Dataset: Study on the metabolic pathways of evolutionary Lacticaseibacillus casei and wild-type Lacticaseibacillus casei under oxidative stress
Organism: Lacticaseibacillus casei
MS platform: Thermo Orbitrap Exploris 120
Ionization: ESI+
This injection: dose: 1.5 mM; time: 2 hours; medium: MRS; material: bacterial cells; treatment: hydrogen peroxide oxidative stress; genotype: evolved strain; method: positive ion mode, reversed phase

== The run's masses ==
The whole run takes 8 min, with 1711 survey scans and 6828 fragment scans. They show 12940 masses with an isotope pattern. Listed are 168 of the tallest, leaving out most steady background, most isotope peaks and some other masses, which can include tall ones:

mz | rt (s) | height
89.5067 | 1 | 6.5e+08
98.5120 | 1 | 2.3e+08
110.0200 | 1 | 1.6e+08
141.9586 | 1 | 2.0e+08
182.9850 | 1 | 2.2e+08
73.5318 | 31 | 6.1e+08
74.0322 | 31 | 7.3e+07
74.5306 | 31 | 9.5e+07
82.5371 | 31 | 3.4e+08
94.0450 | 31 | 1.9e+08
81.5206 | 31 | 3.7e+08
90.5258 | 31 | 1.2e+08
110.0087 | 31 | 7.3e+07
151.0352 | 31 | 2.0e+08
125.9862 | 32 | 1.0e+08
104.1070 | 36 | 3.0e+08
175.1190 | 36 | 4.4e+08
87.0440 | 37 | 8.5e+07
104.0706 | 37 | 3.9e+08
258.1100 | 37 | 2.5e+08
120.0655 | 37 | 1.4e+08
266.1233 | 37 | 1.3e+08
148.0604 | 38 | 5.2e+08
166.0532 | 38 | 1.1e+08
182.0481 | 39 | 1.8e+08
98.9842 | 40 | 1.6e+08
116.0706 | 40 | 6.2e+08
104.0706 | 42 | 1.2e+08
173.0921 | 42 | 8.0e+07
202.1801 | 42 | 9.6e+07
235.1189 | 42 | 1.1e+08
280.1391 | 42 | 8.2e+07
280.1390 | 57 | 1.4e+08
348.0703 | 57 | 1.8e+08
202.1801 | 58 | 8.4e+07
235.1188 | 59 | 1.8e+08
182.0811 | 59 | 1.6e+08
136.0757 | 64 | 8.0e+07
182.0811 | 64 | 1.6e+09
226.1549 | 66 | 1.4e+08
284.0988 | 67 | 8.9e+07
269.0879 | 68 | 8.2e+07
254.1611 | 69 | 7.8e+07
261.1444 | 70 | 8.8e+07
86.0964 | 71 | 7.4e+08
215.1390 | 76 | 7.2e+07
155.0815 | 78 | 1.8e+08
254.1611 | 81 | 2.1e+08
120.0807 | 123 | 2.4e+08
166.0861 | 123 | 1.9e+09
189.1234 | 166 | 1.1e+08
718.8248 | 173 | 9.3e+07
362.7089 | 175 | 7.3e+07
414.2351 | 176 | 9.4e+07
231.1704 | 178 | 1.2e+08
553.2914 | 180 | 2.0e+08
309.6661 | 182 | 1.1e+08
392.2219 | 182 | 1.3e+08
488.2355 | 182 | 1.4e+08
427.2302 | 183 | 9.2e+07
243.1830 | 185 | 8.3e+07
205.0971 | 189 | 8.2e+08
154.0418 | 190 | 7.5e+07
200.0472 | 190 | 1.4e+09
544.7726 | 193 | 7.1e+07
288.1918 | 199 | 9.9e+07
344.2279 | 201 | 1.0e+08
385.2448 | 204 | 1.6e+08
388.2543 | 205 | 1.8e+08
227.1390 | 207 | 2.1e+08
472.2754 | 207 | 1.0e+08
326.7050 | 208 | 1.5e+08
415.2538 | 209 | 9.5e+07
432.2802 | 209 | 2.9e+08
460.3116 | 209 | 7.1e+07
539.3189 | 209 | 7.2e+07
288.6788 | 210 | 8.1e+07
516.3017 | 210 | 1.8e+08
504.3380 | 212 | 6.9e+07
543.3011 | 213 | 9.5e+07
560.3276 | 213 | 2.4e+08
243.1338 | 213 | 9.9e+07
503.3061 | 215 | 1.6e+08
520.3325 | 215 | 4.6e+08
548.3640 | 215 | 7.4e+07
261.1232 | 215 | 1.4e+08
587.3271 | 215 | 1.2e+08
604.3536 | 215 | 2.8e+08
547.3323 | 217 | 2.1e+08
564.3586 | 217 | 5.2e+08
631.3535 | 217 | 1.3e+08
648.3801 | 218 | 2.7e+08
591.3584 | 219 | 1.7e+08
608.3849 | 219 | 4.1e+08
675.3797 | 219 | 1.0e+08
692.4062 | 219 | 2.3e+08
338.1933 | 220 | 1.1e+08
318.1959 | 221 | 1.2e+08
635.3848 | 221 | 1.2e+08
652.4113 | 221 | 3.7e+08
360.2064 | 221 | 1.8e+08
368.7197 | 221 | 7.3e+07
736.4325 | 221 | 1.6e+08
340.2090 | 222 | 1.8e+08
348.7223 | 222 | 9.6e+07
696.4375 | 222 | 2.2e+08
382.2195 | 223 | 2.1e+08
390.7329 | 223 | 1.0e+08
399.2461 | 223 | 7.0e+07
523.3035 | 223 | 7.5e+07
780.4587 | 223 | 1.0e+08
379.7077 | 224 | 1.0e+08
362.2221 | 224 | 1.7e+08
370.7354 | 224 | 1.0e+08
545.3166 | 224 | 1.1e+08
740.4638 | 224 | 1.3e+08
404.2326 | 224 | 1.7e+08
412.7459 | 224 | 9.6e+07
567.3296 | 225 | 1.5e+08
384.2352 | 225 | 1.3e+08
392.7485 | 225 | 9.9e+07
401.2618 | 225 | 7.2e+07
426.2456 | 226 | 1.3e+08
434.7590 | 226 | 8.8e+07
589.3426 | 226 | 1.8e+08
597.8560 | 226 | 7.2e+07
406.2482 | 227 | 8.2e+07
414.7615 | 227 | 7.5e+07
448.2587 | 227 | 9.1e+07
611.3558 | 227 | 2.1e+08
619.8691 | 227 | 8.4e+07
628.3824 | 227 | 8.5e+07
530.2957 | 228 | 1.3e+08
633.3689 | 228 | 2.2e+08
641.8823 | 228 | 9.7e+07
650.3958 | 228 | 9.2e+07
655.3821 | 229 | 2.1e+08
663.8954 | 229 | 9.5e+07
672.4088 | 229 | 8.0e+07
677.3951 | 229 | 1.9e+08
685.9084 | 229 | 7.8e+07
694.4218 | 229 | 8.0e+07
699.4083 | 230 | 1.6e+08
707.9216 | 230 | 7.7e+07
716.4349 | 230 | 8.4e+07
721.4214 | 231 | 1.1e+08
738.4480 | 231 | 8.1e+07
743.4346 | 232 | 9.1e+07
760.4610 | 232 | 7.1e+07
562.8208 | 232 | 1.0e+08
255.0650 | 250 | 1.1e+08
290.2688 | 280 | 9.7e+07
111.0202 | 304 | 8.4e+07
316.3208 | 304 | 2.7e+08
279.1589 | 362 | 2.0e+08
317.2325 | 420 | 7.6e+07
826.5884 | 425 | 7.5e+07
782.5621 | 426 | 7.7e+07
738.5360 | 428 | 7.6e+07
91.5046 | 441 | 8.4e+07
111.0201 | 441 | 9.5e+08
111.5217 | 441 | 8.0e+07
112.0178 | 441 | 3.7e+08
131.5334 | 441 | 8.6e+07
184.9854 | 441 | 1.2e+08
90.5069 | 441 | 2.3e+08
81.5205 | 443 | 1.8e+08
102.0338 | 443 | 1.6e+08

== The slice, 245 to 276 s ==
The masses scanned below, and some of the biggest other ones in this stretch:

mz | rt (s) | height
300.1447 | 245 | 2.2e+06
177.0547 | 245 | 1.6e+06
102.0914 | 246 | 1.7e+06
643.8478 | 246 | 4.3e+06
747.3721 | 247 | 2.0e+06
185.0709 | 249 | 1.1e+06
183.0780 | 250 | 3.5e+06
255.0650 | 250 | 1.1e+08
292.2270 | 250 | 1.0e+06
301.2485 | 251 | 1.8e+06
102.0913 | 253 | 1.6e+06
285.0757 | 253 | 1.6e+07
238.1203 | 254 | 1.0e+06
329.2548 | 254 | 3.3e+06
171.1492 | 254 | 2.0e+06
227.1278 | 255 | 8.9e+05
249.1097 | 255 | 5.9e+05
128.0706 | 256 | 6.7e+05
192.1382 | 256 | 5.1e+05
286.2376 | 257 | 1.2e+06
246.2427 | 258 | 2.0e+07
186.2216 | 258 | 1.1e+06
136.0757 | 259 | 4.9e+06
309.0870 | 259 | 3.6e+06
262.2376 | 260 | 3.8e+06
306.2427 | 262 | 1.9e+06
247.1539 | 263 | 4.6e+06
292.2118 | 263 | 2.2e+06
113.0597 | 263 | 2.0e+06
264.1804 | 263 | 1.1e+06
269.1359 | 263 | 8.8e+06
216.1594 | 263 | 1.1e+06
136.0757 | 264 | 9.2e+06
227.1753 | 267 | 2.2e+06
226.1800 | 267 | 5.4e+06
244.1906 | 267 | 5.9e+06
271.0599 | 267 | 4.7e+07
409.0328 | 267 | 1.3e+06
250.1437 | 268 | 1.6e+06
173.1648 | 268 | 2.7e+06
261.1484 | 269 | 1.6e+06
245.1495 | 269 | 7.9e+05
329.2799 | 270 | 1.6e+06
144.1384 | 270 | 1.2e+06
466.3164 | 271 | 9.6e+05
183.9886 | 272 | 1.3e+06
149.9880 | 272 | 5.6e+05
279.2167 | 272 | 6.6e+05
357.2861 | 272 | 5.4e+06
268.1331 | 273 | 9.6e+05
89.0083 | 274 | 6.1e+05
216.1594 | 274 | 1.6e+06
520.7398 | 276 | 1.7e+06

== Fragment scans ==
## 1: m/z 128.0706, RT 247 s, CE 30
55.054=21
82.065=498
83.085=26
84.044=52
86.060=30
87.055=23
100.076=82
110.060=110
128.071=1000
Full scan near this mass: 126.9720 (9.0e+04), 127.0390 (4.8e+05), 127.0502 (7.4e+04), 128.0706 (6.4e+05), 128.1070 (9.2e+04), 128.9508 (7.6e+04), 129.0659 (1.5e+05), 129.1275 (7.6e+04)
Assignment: The ion is C6H10NO2+. (p = 1.00). Likely class: Carboxylic acids and derivatives.
Fragment ions: m/z 55.054 C4H7+ | m/z 82.065 C5H8N+ | m/z 84.044 C4H6NO+ | m/z 86.060 C4H8NO+ | m/z 100.076 C5H10NO+ | m/z 110.060 C6H8NO+ | m/z 128.071 precursor

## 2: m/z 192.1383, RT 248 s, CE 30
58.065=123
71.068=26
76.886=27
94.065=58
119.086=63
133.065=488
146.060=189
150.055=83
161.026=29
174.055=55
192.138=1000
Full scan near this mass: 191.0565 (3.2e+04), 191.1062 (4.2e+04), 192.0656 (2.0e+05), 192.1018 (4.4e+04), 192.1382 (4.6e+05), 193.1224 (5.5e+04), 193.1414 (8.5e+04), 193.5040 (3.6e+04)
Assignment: The ion is C12H18NO+. (p = 1.00).
Structure candidates for C12H18NO [M]+, most likely first: (4-acetylphenyl)methyl-trimethylazanium, CC(=O)c1ccc(C[N+](C)(C)C)cc1, p=0.41 | trimethyl-(2-oxo-3-phenylpropyl)azanium, C[N+](C)(C)CC(=O)Cc1ccccc1, p=0.04 | other, p=0.55
Fragment ions: m/z 58.065 C3H8N+ | m/z 94.065 C6H8N+ | m/z 119.086 C9H11+ | m/z 133.065 C9H9O+ | m/z 192.138 precursor

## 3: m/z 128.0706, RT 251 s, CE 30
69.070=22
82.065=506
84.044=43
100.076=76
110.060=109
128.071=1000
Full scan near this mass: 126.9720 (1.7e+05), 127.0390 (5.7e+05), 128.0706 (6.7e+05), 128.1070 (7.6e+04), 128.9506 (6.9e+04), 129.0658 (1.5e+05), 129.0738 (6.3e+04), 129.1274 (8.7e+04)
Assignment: The ion is C6H10NO2+. (p = 1.00).
Fragment ions: m/z 69.070 C5H9+ | m/z 82.065 C5H8N+ | m/z 84.044 C4H6NO+ | m/z 100.076 C5H10NO+ | m/z 110.060 C6H8NO+ | m/z 128.071 precursor

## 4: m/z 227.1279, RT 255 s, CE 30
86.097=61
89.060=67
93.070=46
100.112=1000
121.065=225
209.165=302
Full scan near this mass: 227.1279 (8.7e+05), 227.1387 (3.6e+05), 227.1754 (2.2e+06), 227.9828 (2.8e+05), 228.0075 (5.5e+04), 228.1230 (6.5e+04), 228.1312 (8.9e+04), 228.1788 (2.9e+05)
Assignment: The ion is C12H19O4+. Another ion of the same compound would help confirm this. Some main peaks are unassigned, so the spectrum may be mixed. The spectrum may be mixed.

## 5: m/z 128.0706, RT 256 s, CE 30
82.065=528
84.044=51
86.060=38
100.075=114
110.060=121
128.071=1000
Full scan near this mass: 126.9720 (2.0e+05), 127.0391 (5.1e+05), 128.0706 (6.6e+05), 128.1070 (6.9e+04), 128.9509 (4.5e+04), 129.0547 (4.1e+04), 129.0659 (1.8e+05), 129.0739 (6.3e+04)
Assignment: The ion is C6H10NO2+. (p = 1.00). Likely class: Carboxylic acids and derivatives. Possibly formed in the source.
Fragment ions: m/z 82.065 C5H8N+ | m/z 84.044 C4H6NO+ | m/z 86.060 C4H8NO+ | m/z 100.075 C5H10NO+ | m/z 110.060 C6H8NO+ | m/z 128.071 precursor

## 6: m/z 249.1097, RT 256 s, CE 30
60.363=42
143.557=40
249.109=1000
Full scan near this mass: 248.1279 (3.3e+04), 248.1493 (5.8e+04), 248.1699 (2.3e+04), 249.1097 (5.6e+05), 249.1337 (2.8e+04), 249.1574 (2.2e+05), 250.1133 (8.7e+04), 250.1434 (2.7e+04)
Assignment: The ion is C12H18NaO4+. Another ion of the same compound would help confirm this.

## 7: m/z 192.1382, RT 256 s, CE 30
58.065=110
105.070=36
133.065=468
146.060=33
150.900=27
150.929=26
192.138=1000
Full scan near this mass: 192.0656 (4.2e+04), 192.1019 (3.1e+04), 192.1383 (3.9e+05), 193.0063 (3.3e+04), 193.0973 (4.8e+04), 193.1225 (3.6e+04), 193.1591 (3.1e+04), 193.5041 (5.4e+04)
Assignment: The ion is C12H18NO+. (p = 0.91).
Fragment ions: m/z 58.065 C3H8N+ | m/z 105.070 C8H9+ | m/z 133.065 C9H9O+ | m/z 192.138 precursor

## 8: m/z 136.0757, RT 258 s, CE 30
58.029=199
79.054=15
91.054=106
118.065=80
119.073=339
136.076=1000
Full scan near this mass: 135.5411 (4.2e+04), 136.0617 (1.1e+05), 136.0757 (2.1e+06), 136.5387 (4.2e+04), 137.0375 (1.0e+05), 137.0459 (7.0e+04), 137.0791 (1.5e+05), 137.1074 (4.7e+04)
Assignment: The ion is C8H10NO+. (p = 1.00).
Fragment ions: m/z 58.029 C2H4NO+ | m/z 79.054 C6H7+ | m/z 91.054 C7H7+ | m/z 118.065 C8H8N+ | m/z 119.073 C8H9N+• | m/z 136.076 precursor

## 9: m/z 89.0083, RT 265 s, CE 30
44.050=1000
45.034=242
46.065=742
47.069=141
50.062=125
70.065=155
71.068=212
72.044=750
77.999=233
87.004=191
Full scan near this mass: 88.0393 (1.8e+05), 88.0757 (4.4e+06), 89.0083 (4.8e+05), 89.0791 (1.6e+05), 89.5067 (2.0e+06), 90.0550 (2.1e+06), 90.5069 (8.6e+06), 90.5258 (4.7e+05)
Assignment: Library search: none. Formula: undetermined. The spectrum may be mixed.

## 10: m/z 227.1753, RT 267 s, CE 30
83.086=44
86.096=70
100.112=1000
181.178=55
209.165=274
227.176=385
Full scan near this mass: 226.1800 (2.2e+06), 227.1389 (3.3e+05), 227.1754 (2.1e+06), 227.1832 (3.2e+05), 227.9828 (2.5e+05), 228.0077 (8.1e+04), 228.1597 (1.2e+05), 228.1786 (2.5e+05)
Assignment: Tentatively 1,8-diazacyclotetradecane-2,7-dione, O=C1CCCCC(=O)NCCCCCCN1 (C12H22N2O2, [M+H]+). (p = 0.51).
Structure candidates for C12H22N2O2 [M+H]+, most likely first: 1,8-diazacyclotetradecane-2,7-dione, O=C1CCCCC(=O)NCCCCCCN1, p=0.51 | other, p=0.49
Fragment ions: m/z 83.086 C6H11+ | m/z 86.096 C5H12N+ | m/z 100.112 C6H14N+ | m/z 209.165 C12H21N2O+ | m/z 227.176 precursor

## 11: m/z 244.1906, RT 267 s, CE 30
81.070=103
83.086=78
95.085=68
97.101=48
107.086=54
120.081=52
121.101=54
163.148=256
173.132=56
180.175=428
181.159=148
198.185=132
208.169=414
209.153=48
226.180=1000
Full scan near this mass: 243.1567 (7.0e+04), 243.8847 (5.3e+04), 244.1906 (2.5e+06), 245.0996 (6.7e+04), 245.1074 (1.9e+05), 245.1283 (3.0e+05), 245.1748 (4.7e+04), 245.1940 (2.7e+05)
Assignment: Likely formula C13H25NO3 ([M+H]+, ion C13H26NO3+). (p = 0.98). Likely class: Fatty Acyls.
Structure candidates for C13H25NO3 [M+H]+, most likely first: 13-amino-13-oxotridecanoic acid, NC(=O)CCCCCCCCCCCC(=O)O (in silico), p=0.21 | other, p=0.79
Fragment ions: m/z 81.070 C6H9+ | m/z 83.086 C6H11+ | m/z 95.085 C7H11+ | m/z 97.101 C7H13+ | m/z 107.086 C8H11+ | m/z 120.081 C8H10N+ | m/z 121.101 C9H13+ | m/z 163.148 C12H19+ | m/z 173.132 C13H17+ | m/z 180.175 C12H22N+ | m/z 181.159 C12H21O+ | m/z 198.185 C12H24NO+ | m/z 208.169 C13H22NO+ | m/z 209.153 C13H21O2+ | m/z 226.180 C13H24NO2+

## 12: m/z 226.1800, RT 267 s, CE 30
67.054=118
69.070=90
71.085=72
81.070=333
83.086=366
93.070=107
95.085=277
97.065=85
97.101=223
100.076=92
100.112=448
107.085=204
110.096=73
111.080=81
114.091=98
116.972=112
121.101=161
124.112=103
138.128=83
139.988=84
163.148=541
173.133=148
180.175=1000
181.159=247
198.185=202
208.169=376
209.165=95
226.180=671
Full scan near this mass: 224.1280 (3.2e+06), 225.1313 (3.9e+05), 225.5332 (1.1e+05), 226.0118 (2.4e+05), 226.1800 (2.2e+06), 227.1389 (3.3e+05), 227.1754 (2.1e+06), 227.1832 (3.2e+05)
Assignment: Elutes with scan 11, and the two masses fit one molecule, C13H25NO3, as [M+H]+ there and [M+H-H2O]+ here. So this ion is probably C13H24NO2+.
Fragment ions: m/z 67.054 C5H7+ | m/z 69.070 C5H9+ | m/z 71.085 C5H11+ | m/z 81.070 C6H9+ | m/z 83.086 C6H11+ | m/z 93.070 C7H9+ | m/z 95.085 C7H11+ | m/z 97.065 C6H9O+ | m/z 97.101 C7H13+ | m/z 100.076 C5H10NO+ | m/z 100.112 C6H14N+ | m/z 107.085 C8H11+ | m/z 110.096 C7H12N+ | m/z 111.080 C7H11O+ | m/z 114.091 C6H12NO+ | m/z 121.101 C9H13+ | m/z 124.112 C8H14N+ | m/z 138.128 C9H16N+ | m/z 163.148 C12H19+ | m/z 173.133 C13H17+ | m/z 180.175 C12H22N+ | m/z 181.159 C12H21O+ | m/z 198.185 C12H24NO+ | m/z 208.169 C13H22NO+ | m/z 226.180 precursor

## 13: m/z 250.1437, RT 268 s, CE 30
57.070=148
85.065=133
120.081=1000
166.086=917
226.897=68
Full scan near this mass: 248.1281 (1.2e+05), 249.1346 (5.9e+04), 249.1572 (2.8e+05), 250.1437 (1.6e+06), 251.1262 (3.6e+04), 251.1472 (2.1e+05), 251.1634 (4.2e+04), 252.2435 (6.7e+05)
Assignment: The ion is C14H20NO3+. (p = 1.00). Likely class: Carboxylic acids and derivatives.
Fragment ions: m/z 57.070 C4H9+ | m/z 85.065 C5H9O+ | m/z 120.081 C8H10N+ | m/z 166.086 C9H12NO2+

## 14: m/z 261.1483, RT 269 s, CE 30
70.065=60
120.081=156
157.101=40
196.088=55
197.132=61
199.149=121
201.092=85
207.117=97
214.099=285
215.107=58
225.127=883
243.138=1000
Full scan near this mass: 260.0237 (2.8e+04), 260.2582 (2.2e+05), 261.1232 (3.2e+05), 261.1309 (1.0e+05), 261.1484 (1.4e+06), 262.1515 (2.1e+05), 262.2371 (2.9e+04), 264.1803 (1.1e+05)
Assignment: Precursor ion composition C16H21O3+; no structure assigned.
Fragment ions: m/z 157.101 C12H13+ | m/z 197.132 C15H17+ | m/z 199.149 C15H19+ | m/z 201.092 C13H13O2+ | m/z 207.117 C16H15+ | m/z 214.099 C14H14O2+• | m/z 215.107 C14H15O2+ | m/z 225.127 C16H17O+ | m/z 243.138 C16H19O2+

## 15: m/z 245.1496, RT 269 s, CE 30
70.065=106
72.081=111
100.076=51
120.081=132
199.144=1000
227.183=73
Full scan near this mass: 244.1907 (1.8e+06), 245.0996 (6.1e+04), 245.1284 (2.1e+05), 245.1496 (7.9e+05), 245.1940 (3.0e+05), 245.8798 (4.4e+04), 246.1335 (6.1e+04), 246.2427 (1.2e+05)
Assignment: Likely formula C11H20N2O4 ([M+H]+, ion C11H21N2O4+). (p = 0.94). Likely class: Carboxylic acids and derivatives.
Fragment ions: m/z 70.065 C4H8N+ | m/z 72.081 C4H10N+ | m/z 100.076 C5H10NO+ | m/z 120.081 C8H10N+ | m/z 199.144 C10H19N2O2+

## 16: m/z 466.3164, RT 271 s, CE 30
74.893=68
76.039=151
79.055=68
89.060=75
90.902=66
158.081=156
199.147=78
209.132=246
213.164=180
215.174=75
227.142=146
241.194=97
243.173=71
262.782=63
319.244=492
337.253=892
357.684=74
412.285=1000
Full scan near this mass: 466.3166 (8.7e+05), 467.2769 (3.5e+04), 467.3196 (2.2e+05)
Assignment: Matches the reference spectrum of glycocholic acid. Formula C26H43NO6, ion [M+H]+, structure CC(CCC(=O)NCC(=O)O)C1CCC2C3C(O)CC4CC(O)CCC4(C)C3CC(O)C12C. Class: Lipids and lipid-like molecules / Steroids and steroid derivatives.
Fragment ions: m/z 76.039 C2H6NO2+ | m/z 158.081 C7H12NO3+ (*C(C)CCC(=O)NCC(=O)O) | m/z 199.147 C15H19+ | m/z 209.132 C16H17+ | m/z 213.164 C16H21+ | m/z 227.142 C16H19O+ | m/z 337.253 C24H33O+ | m/z 412.285 C26H38NO3+

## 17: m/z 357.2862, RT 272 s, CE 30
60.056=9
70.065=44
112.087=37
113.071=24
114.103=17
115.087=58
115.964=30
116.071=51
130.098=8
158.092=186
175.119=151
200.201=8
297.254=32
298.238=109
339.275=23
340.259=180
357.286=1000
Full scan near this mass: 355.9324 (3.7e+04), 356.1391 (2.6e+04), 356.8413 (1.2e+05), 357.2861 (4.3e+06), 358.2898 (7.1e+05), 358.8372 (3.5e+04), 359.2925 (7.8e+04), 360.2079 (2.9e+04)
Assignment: Arg-C12:0, C18H36N4O3, [M+H]+, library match (level 2). SMILES CCCCCCCCCCCC(=O)NC(CCCNC(=N)N)C(=O)O Branching and double-bond position are not determined by this spectrum. Belongs to Organic acids and derivatives / Carboxylic acids and derivatives.
Fragment ions: m/z 70.065 C4H8N+ | m/z 112.087 C5H10N3+ | m/z 113.071 C5H9N2O+ | m/z 114.103 C5H12N3+ | m/z 115.087 C5H11N2O+ | m/z 116.071 C5H10NO2+ | m/z 130.098 C5H12N3O+ | m/z 158.092 C6H12N3O2+ | m/z 175.119 C6H15N4O2+ | m/z 200.201 C12H26NO+ | m/z 297.254 C17H33N2O2+ | m/z 298.238 C17H32NO3+ | m/z 339.275 C18H35N4O2+ | m/z 340.259 C18H34N3O3+ | m/z 357.286 precursor

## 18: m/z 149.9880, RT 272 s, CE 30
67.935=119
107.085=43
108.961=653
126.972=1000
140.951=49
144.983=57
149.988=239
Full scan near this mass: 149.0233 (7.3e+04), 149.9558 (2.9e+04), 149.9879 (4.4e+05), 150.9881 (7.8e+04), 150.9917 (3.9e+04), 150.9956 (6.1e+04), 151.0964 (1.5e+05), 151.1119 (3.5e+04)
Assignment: Reads as inorganic or metal-containing ion. (p = 0.80)

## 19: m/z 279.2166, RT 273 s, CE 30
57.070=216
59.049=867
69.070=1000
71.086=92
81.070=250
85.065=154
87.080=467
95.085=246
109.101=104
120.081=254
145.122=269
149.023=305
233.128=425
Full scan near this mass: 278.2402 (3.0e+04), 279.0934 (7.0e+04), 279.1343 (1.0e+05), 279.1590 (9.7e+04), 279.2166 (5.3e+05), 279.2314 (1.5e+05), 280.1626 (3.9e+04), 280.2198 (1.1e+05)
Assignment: Level 4: C14H30O5 | [M+H]+.
Fragment ions: m/z 57.070 C4H9+ | m/z 59.049 C3H7O+ | m/z 69.070 C5H9+ | m/z 71.086 C5H11+ | m/z 81.070 C6H9+ | m/z 85.065 C5H9O+ | m/z 87.080 C5H11O+ | m/z 95.085 C7H11+ | m/z 109.101 C8H13+ | m/z 145.122 C8H17O2+

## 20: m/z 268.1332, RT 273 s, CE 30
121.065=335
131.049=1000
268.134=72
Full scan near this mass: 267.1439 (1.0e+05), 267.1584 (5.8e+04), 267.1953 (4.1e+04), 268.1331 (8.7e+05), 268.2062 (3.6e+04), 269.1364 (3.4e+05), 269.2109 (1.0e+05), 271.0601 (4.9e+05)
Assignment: The ion is C17H18NO2+. (p = 1.00). Likely class: Cinnamic acids and derivatives.
Fragment ions: m/z 121.065 C8H9O+ | m/z 131.049 C9H7O+ | m/z 268.134 precursor

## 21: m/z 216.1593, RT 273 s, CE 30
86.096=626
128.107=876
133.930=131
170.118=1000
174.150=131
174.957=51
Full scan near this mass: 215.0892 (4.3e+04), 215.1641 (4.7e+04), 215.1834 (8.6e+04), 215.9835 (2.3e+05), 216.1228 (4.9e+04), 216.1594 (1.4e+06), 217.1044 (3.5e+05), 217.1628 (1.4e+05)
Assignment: C11H21NO3, seen as [M+H]+; assigned to Ethyl 3-(N-butylacetamido)propionate, CCCCN(CCC(=O)OCC)C(C)=O. (p = 0.96). Likely class: Carboxylic acids and derivatives.
Structure candidates for C11H21NO3 [M+H]+, most likely first: Ethyl 3-(N-butylacetamido)propionate, CCCCN(CCC(=O)OCC)C(C)=O, p=0.96 | other, p=0.04
Fragment ions: m/z 86.096 C5H12N+ | m/z 128.107 C7H14NO+ (*CN(CCCC)C(C)=O) | m/z 170.118 C9H16NO2+ | m/z 174.150 C9H20NO2+

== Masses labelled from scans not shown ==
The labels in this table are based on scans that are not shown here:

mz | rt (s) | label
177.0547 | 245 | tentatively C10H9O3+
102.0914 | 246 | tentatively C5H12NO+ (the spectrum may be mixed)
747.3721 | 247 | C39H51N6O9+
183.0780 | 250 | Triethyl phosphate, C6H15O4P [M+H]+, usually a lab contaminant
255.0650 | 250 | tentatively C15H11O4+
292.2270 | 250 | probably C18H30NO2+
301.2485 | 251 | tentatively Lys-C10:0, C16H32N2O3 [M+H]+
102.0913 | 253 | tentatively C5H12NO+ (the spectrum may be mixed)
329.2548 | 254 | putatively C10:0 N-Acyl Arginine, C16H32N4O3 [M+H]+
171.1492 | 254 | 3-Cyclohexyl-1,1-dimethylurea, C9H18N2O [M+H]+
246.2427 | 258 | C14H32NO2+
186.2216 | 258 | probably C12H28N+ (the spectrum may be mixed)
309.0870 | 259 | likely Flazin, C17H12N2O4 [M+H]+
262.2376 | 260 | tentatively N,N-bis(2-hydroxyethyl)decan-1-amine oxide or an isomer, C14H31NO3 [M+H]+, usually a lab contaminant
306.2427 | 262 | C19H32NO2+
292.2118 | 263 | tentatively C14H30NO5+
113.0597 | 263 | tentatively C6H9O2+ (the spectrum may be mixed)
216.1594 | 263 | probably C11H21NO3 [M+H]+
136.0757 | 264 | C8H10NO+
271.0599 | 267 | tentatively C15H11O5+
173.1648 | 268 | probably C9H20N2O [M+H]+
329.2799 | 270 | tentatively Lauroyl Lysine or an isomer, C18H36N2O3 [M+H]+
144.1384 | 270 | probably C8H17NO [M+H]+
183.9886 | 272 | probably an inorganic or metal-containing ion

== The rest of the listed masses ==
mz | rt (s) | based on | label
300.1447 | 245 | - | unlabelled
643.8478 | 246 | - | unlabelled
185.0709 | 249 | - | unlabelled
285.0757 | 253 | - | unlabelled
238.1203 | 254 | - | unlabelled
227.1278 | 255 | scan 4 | probably C12H19O4+ (the spectrum may be mixed)
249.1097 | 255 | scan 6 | probably C12H18NaO4+
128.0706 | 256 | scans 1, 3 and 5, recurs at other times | C6H10NO2+ (perhaps background, or a peak's tail)
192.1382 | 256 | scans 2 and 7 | C12H18NO+
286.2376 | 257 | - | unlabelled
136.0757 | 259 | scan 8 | C8H10NO+
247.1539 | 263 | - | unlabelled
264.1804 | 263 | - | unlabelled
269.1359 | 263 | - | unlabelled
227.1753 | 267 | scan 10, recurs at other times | tentatively 1,8-diazacyclotetradecane-2,7-dione, C12H22N2O2 [M+H]+, usually a lab contaminant (perhaps background, or a peak's tail)
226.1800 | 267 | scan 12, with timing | probably [M+H-H2O]+ of the molecule that gives 244.1906 (C13H25NO3)
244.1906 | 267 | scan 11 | probably C13H25NO3 [M+H]+
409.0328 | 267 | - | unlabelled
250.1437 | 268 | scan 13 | C14H20NO3+
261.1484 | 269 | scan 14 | C16H21O3+
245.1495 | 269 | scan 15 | probably C11H20N2O4 [M+H]+
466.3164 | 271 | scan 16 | putatively glycocholic acid, C26H43NO6 [M+H]+
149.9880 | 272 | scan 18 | probably an inorganic or metal-containing ion
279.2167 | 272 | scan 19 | probably C14H30O5 [M+H]+
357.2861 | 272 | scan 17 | putatively Arg-C12:0 or an isomer, C18H36N4O3 [M+H]+
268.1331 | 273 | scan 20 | C17H18NO2+
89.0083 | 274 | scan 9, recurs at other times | unlabelled (perhaps background, or a peak's tail)
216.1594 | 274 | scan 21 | Ethyl 3-(N-butylacetamido)propionate, C11H21NO3 [M+H]+
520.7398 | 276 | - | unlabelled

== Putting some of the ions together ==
- At 267 s, 2 masses probably come from one molecule, C13H25NO3: 244.1906 [M+H]+ and 226.1800 [M+H-H2O]+.